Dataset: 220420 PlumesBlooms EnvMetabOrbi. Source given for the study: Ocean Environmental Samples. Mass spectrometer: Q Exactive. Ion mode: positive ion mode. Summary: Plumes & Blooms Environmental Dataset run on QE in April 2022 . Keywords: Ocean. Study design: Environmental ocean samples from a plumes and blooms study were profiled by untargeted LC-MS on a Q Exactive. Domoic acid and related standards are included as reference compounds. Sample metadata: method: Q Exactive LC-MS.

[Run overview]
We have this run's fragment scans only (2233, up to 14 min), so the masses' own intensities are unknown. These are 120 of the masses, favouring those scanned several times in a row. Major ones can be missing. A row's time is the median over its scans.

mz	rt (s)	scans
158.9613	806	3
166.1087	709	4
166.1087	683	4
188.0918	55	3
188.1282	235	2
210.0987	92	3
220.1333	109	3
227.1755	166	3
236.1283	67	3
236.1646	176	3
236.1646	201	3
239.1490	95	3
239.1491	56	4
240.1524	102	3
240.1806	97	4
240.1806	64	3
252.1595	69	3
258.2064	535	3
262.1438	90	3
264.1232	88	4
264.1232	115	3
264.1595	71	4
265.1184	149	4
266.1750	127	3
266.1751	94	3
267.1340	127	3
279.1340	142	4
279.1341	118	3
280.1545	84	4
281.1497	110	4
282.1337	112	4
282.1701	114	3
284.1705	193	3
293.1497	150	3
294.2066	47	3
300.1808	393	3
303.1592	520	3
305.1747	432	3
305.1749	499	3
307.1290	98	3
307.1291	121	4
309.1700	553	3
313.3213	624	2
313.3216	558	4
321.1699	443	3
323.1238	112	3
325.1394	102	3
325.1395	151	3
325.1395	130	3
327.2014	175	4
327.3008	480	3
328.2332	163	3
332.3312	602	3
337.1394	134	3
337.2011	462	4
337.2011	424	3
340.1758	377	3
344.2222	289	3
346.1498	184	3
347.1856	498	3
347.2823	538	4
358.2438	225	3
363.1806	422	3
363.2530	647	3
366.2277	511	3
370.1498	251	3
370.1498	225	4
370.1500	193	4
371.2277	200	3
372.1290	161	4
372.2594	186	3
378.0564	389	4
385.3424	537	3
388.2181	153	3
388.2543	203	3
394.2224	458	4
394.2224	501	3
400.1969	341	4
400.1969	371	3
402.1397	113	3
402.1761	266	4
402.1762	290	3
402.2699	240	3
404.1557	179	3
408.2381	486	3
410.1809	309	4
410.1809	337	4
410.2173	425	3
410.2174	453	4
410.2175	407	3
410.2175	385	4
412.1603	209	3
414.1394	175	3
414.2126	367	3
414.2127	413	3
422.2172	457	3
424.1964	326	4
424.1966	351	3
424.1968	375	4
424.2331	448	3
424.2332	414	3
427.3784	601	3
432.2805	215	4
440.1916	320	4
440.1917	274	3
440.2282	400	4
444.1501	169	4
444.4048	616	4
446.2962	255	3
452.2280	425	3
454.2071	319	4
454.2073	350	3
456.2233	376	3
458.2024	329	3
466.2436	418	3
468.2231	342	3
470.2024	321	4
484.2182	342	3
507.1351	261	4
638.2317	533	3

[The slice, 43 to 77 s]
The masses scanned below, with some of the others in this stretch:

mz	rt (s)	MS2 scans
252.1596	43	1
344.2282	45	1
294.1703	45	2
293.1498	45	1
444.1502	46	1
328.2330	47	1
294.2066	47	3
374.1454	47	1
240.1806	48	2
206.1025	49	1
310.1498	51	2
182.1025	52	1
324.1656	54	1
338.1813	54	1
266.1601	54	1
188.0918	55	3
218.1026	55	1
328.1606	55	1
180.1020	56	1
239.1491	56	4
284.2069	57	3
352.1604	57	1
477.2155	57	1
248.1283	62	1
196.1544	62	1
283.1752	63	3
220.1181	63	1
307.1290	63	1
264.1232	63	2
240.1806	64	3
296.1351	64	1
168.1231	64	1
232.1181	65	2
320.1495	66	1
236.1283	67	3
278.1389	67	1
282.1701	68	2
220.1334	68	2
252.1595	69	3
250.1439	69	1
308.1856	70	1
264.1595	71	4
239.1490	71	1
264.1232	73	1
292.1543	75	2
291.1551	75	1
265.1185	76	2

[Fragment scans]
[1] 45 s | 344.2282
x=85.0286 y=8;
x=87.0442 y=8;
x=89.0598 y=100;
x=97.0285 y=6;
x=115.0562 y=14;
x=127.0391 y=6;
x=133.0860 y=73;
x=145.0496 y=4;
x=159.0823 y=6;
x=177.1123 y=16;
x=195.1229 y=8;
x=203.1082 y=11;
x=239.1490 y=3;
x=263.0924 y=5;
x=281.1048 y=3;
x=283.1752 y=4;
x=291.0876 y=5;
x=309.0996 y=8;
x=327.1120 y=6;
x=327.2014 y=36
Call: [M+NH4]+ of C14H30O8; probably heptaethylene glycol, OCCOCCOCCOCCOCCOCCOCCO or a near isomer.
Chance of each structure for C14H30O8 [M+NH4]+: heptaethylene glycol, OCCOCCOCCOCCOCCOCCOCCO, p=14%; none of these, p=86%
Fragment ions: 85.0286 C4H5O2+; 87.0442 C4H7O2+; 89.0598 C4H9O2+; 97.0285 C5H5O2+; 127.0391 C6H7O3+; 133.0860 C6H13O3+; 145.0496 C6H9O4+; 177.1123 C8H17O4+; 195.1229 C8H19O5+; 327.2014 C14H31O8+ loss of NH3

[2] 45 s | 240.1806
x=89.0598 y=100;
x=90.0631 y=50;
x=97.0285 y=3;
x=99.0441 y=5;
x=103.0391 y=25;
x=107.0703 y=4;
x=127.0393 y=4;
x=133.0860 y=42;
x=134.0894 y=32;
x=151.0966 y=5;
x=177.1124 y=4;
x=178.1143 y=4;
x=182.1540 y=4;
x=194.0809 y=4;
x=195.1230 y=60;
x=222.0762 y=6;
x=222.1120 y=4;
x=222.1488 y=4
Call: Ion C10H26NO5+, likely [M+NH4]+ of C10H22O5; structure open.
Fragment ions: 89.0598 C4H9O2+; 99.0441 C5H7O2+; 103.0391 C4H7O3+; 107.0703 C4H11O3+; 151.0966 C6H15O4+ loss of C4H11NO; 177.1124 C8H17O4+; 195.1230 C8H19O5+ loss of C2H7N

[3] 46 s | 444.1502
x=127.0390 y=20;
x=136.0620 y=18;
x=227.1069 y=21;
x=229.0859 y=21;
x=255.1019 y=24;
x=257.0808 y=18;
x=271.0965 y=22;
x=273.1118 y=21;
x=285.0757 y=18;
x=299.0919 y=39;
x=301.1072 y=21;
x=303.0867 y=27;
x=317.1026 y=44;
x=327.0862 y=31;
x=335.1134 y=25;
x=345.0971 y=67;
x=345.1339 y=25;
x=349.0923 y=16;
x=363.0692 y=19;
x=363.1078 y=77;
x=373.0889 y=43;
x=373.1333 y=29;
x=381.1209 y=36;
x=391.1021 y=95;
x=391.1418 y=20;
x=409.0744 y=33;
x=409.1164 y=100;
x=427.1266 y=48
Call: Ion C19H26NO11+, likely [M+NH4]+ of C19H22O11; structure open.
Fragment ions: 127.0390 C6H7O3+; 227.1069 C15H15O2+; 229.0859 C14H13O3+; 255.1019 C16H15O3+; 271.0965 C16H15O4+; 273.1118 C16H17O4+; 285.0757 C16H13O5+; 299.0919 C17H15O5+; 301.1072 C17H17O5+; 303.0867 C16H15O6+; 317.1026 C17H17O6+; 327.0862 C18H15O6+; 335.1134 C17H19O7+; 345.0971 C18H17O7+; 349.0923 C17H17O8+; 363.1078 C18H19O8+; 391.1021 C19H19O9+ loss of 2 H2O + NH3

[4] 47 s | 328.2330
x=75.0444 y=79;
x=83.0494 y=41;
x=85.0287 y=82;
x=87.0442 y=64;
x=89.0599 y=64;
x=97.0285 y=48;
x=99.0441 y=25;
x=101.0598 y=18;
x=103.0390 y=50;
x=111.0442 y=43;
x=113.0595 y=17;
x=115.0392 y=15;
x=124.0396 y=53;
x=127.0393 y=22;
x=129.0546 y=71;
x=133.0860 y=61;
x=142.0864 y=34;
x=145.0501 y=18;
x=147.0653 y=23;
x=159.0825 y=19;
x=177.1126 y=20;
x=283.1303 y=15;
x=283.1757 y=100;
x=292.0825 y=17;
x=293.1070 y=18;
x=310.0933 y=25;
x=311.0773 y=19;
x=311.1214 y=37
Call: Tentative composition C14H34NO7+. A better scan would help confirm this.
Fragment ions: 75.0444 C3H7O2+; 83.0494 C5H7O+; 85.0287 C4H5O2+; 87.0442 C4H7O2+; 89.0599 C4H9O2+; 97.0285 C5H5O2+; 99.0441 C5H7O2+; 101.0598 C5H9O2+; 103.0390 C4H7O3+; 111.0442 C6H7O2+; 113.0595 C6H9O2+; 115.0392 C5H7O3+; 127.0393 C6H7O3+; 129.0546 C6H9O3+; 133.0860 C6H13O3+; 145.0501 C6H9O4+; 147.0653 C6H11O4+; 177.1126 C8H17O4+; 283.1757 C12H27O7+ loss of C2H7N

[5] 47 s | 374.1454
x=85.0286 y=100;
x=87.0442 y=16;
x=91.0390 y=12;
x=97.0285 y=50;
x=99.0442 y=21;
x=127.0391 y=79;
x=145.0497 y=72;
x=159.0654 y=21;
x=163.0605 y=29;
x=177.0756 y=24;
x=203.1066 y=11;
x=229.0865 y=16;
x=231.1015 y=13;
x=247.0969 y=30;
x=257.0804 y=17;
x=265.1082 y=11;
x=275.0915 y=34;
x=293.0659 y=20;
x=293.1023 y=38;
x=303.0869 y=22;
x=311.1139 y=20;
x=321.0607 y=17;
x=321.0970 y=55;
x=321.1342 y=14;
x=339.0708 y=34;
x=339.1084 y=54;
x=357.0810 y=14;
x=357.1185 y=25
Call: Tentative composition C16H24NO9+.
Fragment ions: 85.0286 C4H5O2+; 87.0442 C4H7O2+; 91.0390 C3H7O3+; 97.0285 C5H5O2+; 99.0442 C5H7O2+; 127.0391 C6H7O3+; 145.0497 C6H9O4+; 159.0654 C7H11O4+; 163.0605 C6H11O5+; 177.0756 C7H13O5+; 203.1066 C13H15O2+; 229.0865 C14H13O3+; 231.1015 C14H15O3+; 247.0969 C14H15O4+; 257.0804 C15H13O4+; 265.1082 C14H17O5+; 275.0915 C15H15O5+; 293.0659 C14H13O7+; 293.1023 C15H17O6+; 303.0869 C16H15O6+; 321.0970 C16H17O7+ loss of 2 H2O + NH3; 339.1084 C16H19O8+ loss of H2O + NH3; 357.1185 C16H21O9+ loss of NH3

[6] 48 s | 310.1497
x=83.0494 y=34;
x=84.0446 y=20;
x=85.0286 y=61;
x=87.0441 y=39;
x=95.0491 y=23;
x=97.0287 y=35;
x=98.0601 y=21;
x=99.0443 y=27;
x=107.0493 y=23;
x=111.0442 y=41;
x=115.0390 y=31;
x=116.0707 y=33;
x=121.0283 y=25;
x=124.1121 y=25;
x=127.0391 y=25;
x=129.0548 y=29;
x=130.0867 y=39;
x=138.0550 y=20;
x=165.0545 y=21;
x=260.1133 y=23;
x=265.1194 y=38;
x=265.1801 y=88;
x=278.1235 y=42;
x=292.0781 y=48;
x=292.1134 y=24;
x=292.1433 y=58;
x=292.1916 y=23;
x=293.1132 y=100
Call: Ion C12H24NO8+, likely [M+H]+ of C12H23NO8; structure open.
Fragment ions: 83.0494 C5H7O+; 84.0446 C4H6NO+; 85.0286 C4H5O2+; 87.0441 C4H7O2+; 95.0491 C6H7O+; 97.0287 C5H5O2+; 98.0601 C5H8NO+; 99.0443 C5H7O2+; 107.0493 C7H7O+; 111.0442 C6H7O2+; 115.0390 C5H7O3+; 116.0707 C5H10NO2+; 121.0283 C7H5O2+; 124.1121 C8H14N+; 127.0391 C6H7O3+; 129.0548 C6H9O3+; 130.0867 C6H12NO2+; 138.0550 C7H8NO2+; 165.0545 C9H9O3+; 260.1133 C11H18NO6+; 278.1235 C11H20NO7+ loss of CH4O

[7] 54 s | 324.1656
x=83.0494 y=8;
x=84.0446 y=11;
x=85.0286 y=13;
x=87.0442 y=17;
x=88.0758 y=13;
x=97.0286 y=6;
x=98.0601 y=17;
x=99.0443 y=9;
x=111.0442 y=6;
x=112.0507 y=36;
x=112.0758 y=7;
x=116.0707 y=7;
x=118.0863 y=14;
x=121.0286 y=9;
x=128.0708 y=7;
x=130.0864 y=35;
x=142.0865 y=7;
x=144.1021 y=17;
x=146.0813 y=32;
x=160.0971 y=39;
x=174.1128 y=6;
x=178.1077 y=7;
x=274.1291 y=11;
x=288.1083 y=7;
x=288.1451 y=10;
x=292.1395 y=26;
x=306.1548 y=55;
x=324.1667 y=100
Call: Ion C13H26NO8+, likely [M+H]+ of C13H25NO8; structure open. A better scan would help confirm this.
Fragment ions: 83.0494 C5H7O+; 84.0446 C4H6NO+; 85.0286 C4H5O2+; 87.0442 C4H7O2+; 88.0758 C4H10NO+; 97.0286 C5H5O2+; 98.0601 C5H8NO+; 99.0443 C5H7O2+; 111.0442 C6H7O2+; 112.0758 C6H10NO+; 116.0707 C5H10NO2+; 118.0863 C5H12NO2+; 121.0286 C7H5O2+; 128.0708 C6H10NO2+; 130.0864 C6H12NO2+; 142.0865 C7H12NO2+; 144.1021 C7H14NO2+; 146.0813 C6H12NO3+; 160.0971 C7H14NO3+; 174.1128 C8H16NO3+; 178.1077 C7H16NO4+; 274.1291 C12H20NO6+; 288.1451 C13H22NO6+ loss of 2 H2O; 292.1395 C12H22NO7+ loss of CH4O; 306.1548 C13H24NO7+ loss of H2O; 324.1667 precursor

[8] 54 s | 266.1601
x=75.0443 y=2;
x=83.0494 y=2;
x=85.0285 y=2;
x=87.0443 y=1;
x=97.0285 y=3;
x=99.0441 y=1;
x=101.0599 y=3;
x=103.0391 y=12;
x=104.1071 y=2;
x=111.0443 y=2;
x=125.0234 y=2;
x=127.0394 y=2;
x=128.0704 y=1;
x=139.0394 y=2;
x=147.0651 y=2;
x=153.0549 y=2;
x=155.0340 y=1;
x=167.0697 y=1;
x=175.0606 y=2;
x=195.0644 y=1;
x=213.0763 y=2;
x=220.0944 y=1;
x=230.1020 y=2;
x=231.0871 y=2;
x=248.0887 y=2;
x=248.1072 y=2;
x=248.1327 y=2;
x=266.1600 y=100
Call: Tentative composition C11H24NO6+. A better scan would help confirm this.
Fragment ions: 75.0443 C3H7O2+; 83.0494 C5H7O+; 85.0285 C4H5O2+; 87.0443 C4H7O2+; 97.0285 C5H5O2+; 99.0441 C5H7O2+; 101.0599 C5H9O2+; 103.0391 C4H7O3+; 104.1071 C5H14NO+; 111.0443 C6H7O2+; 125.0234 C6H5O3+; 127.0394 C6H7O3+; 128.0704 C6H10NO2+; 139.0394 C7H7O3+; 147.0651 C6H11O4+; 153.0549 C8H9O3+; 167.0697 C9H11O3+; 266.1600 precursor

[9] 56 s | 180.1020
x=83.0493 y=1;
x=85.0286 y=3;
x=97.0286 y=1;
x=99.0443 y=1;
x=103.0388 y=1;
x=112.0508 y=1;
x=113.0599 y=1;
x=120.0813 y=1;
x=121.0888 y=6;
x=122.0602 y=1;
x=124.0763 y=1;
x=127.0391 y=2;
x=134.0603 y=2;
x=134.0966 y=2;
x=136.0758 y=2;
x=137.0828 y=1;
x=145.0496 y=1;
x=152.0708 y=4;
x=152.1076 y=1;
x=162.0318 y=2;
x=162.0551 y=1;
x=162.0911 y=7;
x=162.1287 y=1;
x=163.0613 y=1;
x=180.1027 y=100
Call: Neutral losses: H2O to 162.0911, C2H4 to 152.0708, CH2O2 to 134.0966, C2H6O to 134.0603. Ranked ion formulas (unconfirmed): C10H14NO2+, score 0.92. If right, neutral C10H13NO2, [M+H]+. Assuming C10H14NO2+: fragments: 162.0911 C10H12NO+, 152.1076 C9H14NO+, 152.0708 C8H10NO2+, 136.0758 C8H10NO+, 134.0966 C9H12N+, 134.0603 C8H8NO+, 124.0763 C7H10NO+, 122.0602 C7H8NO+, 120.0813 C8H10N+, 113.0599 C6H9O2+, 99.0443 C5H7O2+, 97.0286 C5H5O2+, 85.0286 C4H5O2+, 83.0493 C5H7O+. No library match.

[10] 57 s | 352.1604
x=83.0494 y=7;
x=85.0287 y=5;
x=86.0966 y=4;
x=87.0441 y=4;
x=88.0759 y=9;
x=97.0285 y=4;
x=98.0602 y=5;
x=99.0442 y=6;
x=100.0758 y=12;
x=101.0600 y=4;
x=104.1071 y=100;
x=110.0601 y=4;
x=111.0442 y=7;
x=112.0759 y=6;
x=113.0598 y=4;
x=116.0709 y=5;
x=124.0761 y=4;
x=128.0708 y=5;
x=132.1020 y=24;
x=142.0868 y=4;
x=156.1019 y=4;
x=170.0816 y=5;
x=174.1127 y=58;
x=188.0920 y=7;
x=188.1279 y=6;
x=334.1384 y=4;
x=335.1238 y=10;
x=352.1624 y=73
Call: Ranked ion formulas (unconfirmed): C14H26NO9+, score 0.88. Assuming C14H26NO9+: peaks explained: 188.1279 C9H18NO3+, 188.0920 C8H14NO4+, 174.1127 C8H16NO3+, 170.0816 C8H12NO3+, 111.0442 C6H7O2+, 101.0600 C5H9O2+, 99.0442 C5H7O2+, 85.0287 C4H5O2+, 83.0494 C5H7O+. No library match.

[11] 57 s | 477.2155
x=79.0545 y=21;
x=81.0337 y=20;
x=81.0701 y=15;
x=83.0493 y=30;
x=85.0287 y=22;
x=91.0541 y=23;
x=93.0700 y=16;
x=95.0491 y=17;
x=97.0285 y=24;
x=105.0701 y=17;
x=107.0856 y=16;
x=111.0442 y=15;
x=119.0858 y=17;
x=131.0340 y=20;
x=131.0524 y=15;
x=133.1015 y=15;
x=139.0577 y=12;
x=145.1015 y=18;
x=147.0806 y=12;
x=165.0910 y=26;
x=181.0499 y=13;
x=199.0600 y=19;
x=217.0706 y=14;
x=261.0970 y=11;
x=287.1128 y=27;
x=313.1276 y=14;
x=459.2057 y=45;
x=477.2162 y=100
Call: Neutral losses: H2O to 459.2057. By mass alone: 145.1015 C11H13+, 133.1015 C10H13+, 131.0340 C5H7O4+, 119.0858 C9H11+, 111.0442 C6H7O2+, 107.0856 C8H11+, 105.0701 C8H9+, 97.0285 C5H5O2+, 95.0491 C6H7O+, 93.0700 C7H9+, 91.0541 C7H7+, 85.0287 C4H5O2+, 83.0493 C5H7O+, 81.0701 C6H9+, 81.0337 C5H5O+, 79.0545 C6H7+. Ranked ion formulas (unconfirmed): C22H37O9S+, score 0.34. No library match.

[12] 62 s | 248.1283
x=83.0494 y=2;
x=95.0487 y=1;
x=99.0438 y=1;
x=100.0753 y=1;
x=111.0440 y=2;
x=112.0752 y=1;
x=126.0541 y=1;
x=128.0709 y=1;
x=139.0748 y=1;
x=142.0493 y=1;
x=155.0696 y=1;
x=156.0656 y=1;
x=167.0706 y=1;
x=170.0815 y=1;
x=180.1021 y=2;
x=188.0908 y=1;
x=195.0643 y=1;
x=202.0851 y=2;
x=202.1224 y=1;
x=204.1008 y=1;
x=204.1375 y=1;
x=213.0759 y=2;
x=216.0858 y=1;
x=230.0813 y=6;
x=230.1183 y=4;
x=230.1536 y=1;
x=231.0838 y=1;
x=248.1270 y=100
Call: Composition C14H18NO3+; not identified further.
Fragment ions: 83.0494 C5H7O+; 95.0487 C6H7O+; 99.0438 C5H7O2+; 100.0753 C5H10NO+; 111.0440 C6H7O2+; 112.0752 C6H10NO+; 126.0541 C6H8NO2+; 128.0709 C6H10NO2+; 139.0748 C8H11O2+; 142.0493 C6H8NO3+; 155.0696 C8H11O3+ loss of C6H7N; 156.0656 C7H10NO3+ loss of C7H8; 167.0706 C9H11O3+ loss of C5H7N; 170.0815 C8H12NO3+ loss of C6H6; 180.1021 C10H14NO2+ loss of C4H4O; 202.1224 C13H16NO+ loss of CH2O2; 204.1375 C13H18NO+ loss of CO2; 230.1183 C14H16NO2+ loss of H2O; 248.1270 precursor

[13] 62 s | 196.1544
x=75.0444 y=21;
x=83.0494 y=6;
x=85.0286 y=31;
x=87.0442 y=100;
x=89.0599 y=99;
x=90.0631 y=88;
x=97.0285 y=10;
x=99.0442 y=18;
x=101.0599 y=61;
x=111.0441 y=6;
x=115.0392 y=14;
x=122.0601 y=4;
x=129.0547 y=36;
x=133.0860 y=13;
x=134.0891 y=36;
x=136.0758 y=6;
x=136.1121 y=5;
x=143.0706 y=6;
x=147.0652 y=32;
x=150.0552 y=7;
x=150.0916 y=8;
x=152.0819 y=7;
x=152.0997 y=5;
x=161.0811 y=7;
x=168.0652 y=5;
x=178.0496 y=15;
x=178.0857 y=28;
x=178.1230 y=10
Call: Tentative composition C8H22NO4+.
Fragment ions: 75.0444 C3H7O2+; 83.0494 C5H7O+; 85.0286 C4H5O2+; 87.0442 C4H7O2+; 89.0599 C4H9O2+; 99.0442 C5H7O2+; 101.0599 C5H9O2+; 133.0860 C6H13O3+

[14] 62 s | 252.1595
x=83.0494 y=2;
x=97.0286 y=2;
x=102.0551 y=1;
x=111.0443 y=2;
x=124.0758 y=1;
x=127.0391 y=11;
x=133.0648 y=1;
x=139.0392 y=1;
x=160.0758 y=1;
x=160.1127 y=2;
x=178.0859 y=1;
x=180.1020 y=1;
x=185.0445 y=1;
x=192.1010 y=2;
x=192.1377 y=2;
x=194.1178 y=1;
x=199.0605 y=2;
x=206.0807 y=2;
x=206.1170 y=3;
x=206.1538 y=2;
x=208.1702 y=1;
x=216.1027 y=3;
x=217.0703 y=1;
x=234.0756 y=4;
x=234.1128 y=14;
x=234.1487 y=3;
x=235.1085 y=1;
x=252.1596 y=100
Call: Composition C14H22NO3+; not identified further.
Fragment ions: 83.0494 C5H7O+; 97.0286 C5H5O2+; 102.0551 C4H8NO2+; 111.0443 C6H7O2+; 124.0758 C7H10NO+; 127.0391 C6H7O3+; 133.0648 C9H9O+; 139.0392 C7H7O3+; 160.1127 C11H14N+ loss of C3H8O3; 178.0859 C10H12NO2+ loss of C4H10O; 180.1020 C10H14NO2+ loss of C4H8O; 192.1377 C12H18NO+ loss of C2H4O2; 194.1178 C11H16NO2+ loss of C3H6O; 206.1170 C12H16NO2+ loss of C2H6O; 206.1538 C13H20NO+ loss of CH2O2; 208.1702 C13H22NO+ loss of CO2; 234.1487 C14H20NO2+ loss of H2O; 252.1596 precursor

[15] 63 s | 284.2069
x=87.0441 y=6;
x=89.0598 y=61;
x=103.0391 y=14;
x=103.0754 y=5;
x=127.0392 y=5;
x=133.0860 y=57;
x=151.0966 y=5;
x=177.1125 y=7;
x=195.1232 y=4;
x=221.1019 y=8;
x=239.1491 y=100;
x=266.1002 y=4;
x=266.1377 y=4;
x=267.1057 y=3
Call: Ion C12H30NO6+, likely [M+NH4]+ of C12H26O6; structure open.
Fragment ions: 87.0441 C4H7O2+; 89.0598 C4H9O2+; 103.0391 C4H7O3+; 103.0754 C5H11O2+; 127.0392 C6H7O3+; 133.0860 C6H13O3+; 151.0966 C6H15O4+; 239.1491 C10H23O6+ loss of C2H7N

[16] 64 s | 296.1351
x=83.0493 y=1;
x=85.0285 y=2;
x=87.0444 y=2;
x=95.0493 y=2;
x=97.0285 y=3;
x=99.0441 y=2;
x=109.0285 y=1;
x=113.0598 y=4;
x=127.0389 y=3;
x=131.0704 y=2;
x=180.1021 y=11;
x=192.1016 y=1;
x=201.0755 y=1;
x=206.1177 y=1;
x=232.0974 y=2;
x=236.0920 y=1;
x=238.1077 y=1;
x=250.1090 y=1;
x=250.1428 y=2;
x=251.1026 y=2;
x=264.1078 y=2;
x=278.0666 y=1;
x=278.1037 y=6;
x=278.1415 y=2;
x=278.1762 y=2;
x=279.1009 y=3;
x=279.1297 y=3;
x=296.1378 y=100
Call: Neutral losses: CH4O to 264.1078. By mass alone: 131.0704 C6H11O3+, 113.0598 C6H9O2+, 109.0285 C6H5O2+, 99.0441 C5H7O2+, 97.0285 C5H5O2+, 95.0493 C6H7O+, 87.0444 C4H7O2+, 85.0285 C4H5O2+, 83.0493 C5H7O+. No formula scored well. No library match.

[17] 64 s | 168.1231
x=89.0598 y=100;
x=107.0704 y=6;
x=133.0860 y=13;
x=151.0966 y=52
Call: [M+NH4]+ of C6H14O4, probably Triethylene glycol, OCCOCCOCCO. Class: Organooxygen compounds.
Chance of each structure for C6H14O4 [M+NH4]+: Triethylene glycol, OCCOCCOCCO, p=81%; none of these, p=19%
Fragment ions: 89.0598 C4H9O2+ (*CCOCCO); 107.0704 C4H11O3+ (*OCCOCCO); 133.0860 C6H13O3+ loss of H2O + NH3; 151.0966 C6H15O4+ loss of NH3

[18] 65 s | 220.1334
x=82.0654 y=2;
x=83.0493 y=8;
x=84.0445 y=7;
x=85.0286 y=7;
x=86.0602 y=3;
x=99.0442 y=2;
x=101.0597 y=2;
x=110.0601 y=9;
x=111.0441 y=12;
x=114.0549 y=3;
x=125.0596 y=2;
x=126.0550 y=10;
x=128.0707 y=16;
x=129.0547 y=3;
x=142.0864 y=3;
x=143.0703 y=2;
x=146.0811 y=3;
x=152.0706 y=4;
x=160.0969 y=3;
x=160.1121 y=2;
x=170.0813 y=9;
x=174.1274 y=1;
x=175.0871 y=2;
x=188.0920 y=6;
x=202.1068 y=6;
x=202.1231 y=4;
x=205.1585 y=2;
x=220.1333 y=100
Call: Ion C13H18NO2+, likely [M+H]+ of C13H17NO2; structure open.
Fragment ions: 82.0654 C5H8N+; 83.0493 C5H7O+; 84.0445 C4H6NO+; 85.0286 C4H5O2+; 86.0602 C4H8NO+; 99.0442 C5H7O2+; 101.0597 C5H9O2+; 110.0601 C6H8NO+; 111.0441 C6H7O2+; 114.0549 C5H8NO2+; 125.0596 C7H9O2+ loss of C6H9N; 126.0550 C6H8NO2+ loss of C7H10; 128.0707 C6H10NO2+ loss of C7H8; 142.0864 C7H12NO2+ loss of C6H6; 152.0706 C8H10NO2+ loss of C5H8; 160.1121 C11H14N+ loss of C2H4O2; 174.1274 C12H16N+ loss of CH2O2; 202.1231 C13H16NO+ loss of H2O; 220.1333 precursor

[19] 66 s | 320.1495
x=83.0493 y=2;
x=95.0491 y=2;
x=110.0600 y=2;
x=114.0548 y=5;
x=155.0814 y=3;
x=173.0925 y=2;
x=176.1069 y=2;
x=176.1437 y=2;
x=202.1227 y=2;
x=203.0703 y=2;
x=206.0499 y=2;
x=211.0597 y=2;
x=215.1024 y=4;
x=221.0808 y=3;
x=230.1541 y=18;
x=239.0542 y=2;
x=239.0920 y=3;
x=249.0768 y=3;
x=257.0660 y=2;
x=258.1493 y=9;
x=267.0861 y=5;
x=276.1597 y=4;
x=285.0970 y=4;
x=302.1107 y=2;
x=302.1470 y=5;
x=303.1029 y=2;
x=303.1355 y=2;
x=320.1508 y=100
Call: Tentative composition C17H22NO5+. A better scan would help confirm this.
Fragment ions: 83.0493 C5H7O+; 95.0491 C6H7O+; 110.0600 C6H8NO+; 114.0548 C5H8NO2+; 176.1069 C11H14NO+; 176.1437 C12H18N+; 202.1227 C13H16NO+; 203.0703 C12H11O3+; 211.0597 C10H11O5+; 221.0808 C12H13O4+ loss of C5H9NO; 230.1541 C15H20NO+ loss of C2H2O4; 239.0920 C12H15O5+ loss of C5H7N; 249.0768 C13H13O5+ loss of C4H9N; 258.1493 C16H20NO2+ loss of CH2O3; 276.1597 C16H22NO3+ loss of CO2; 320.1508 precursor

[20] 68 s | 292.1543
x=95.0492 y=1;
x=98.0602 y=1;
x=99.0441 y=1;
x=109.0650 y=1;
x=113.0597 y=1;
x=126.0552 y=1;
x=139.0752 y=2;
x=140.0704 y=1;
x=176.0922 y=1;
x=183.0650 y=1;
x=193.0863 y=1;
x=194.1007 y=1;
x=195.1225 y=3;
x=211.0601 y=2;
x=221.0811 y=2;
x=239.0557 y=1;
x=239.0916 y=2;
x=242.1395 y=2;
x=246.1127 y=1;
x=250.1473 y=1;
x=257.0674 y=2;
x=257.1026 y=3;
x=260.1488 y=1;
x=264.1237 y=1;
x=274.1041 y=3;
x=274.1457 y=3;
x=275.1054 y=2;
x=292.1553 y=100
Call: Tentative composition C16H22NO4+. A better scan would help confirm this.
Fragment ions: 95.0492 C6H7O+; 98.0602 C5H8NO+; 99.0441 C5H7O2+; 109.0650 C7H9O+; 113.0597 C6H9O2+; 126.0552 C6H8NO2+; 139.0752 C8H11O2+; 140.0704 C7H10NO2+; 176.0922 C7H14NO4+; 183.0650 C9H11O4+; 193.0863 C11H13O3+ loss of C5H9NO; 221.0811 C12H13O4+ loss of C4H9N; 242.1395 C12H20NO4+ loss of C4H2; 246.1127 C14H16NO3+ loss of C2H6O; 264.1237 C14H18NO4+ loss of C2H4; 292.1553 precursor

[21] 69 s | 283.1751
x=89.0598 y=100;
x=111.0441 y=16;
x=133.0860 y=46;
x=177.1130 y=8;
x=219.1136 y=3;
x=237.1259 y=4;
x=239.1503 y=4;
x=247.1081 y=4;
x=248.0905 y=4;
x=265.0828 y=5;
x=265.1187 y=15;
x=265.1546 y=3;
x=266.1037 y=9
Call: By mass alone: 133.0860 C6H13O3+, 89.0598 C4H9O2+. Ranked ion formulas (unconfirmed): C12H27O7+, score 0.34. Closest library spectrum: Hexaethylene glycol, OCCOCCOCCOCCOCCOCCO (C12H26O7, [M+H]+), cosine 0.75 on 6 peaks; too weak to name it.

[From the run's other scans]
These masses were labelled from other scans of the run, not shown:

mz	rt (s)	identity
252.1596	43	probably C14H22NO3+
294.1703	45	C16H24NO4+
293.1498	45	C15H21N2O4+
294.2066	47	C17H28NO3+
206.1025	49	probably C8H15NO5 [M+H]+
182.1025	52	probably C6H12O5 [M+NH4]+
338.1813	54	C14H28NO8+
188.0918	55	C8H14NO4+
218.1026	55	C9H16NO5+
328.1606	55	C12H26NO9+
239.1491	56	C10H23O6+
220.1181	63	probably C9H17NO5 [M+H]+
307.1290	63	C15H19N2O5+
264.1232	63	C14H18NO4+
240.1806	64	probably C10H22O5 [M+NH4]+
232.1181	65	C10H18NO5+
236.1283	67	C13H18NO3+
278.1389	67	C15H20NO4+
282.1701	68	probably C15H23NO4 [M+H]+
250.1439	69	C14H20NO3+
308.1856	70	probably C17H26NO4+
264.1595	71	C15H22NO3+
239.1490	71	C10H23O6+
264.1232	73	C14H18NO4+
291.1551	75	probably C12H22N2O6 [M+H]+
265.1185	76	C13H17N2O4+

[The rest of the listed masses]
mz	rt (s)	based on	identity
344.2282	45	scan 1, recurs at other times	likely heptaethylene glycol or an isomer, C14H30O8 [M+NH4]+, usually a lab contaminant (perhaps background, or a peak's tail)
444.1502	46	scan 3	probably C19H22O11 [M+NH4]+
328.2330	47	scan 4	tentatively C14H34NO7+
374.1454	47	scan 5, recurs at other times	tentatively C16H24NO9+ (perhaps background, or a peak's tail)
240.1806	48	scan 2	probably C10H22O5 [M+NH4]+
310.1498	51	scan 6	probably C12H23NO8 [M+H]+
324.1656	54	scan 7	probably C13H25NO8 [M+H]+
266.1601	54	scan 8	tentatively C11H24NO6+
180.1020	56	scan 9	unassigned
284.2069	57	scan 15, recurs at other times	probably C12H26O6 [M+NH4]+ (perhaps background, or a peak's tail)
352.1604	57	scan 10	unassigned
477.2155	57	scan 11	unassigned
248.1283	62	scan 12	C14H18NO3+
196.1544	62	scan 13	tentatively C8H22NO4+
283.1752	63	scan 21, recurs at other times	unassigned (perhaps background, or a peak's tail)
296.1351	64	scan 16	unassigned
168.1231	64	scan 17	likely Triethylene glycol, C6H14O4 [M+NH4]+, usually a lab contaminant
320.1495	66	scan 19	tentatively C17H22NO5+
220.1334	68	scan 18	probably C13H17NO2 [M+H]+
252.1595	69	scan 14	C14H22NO3+
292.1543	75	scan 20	tentatively C16H22NO4+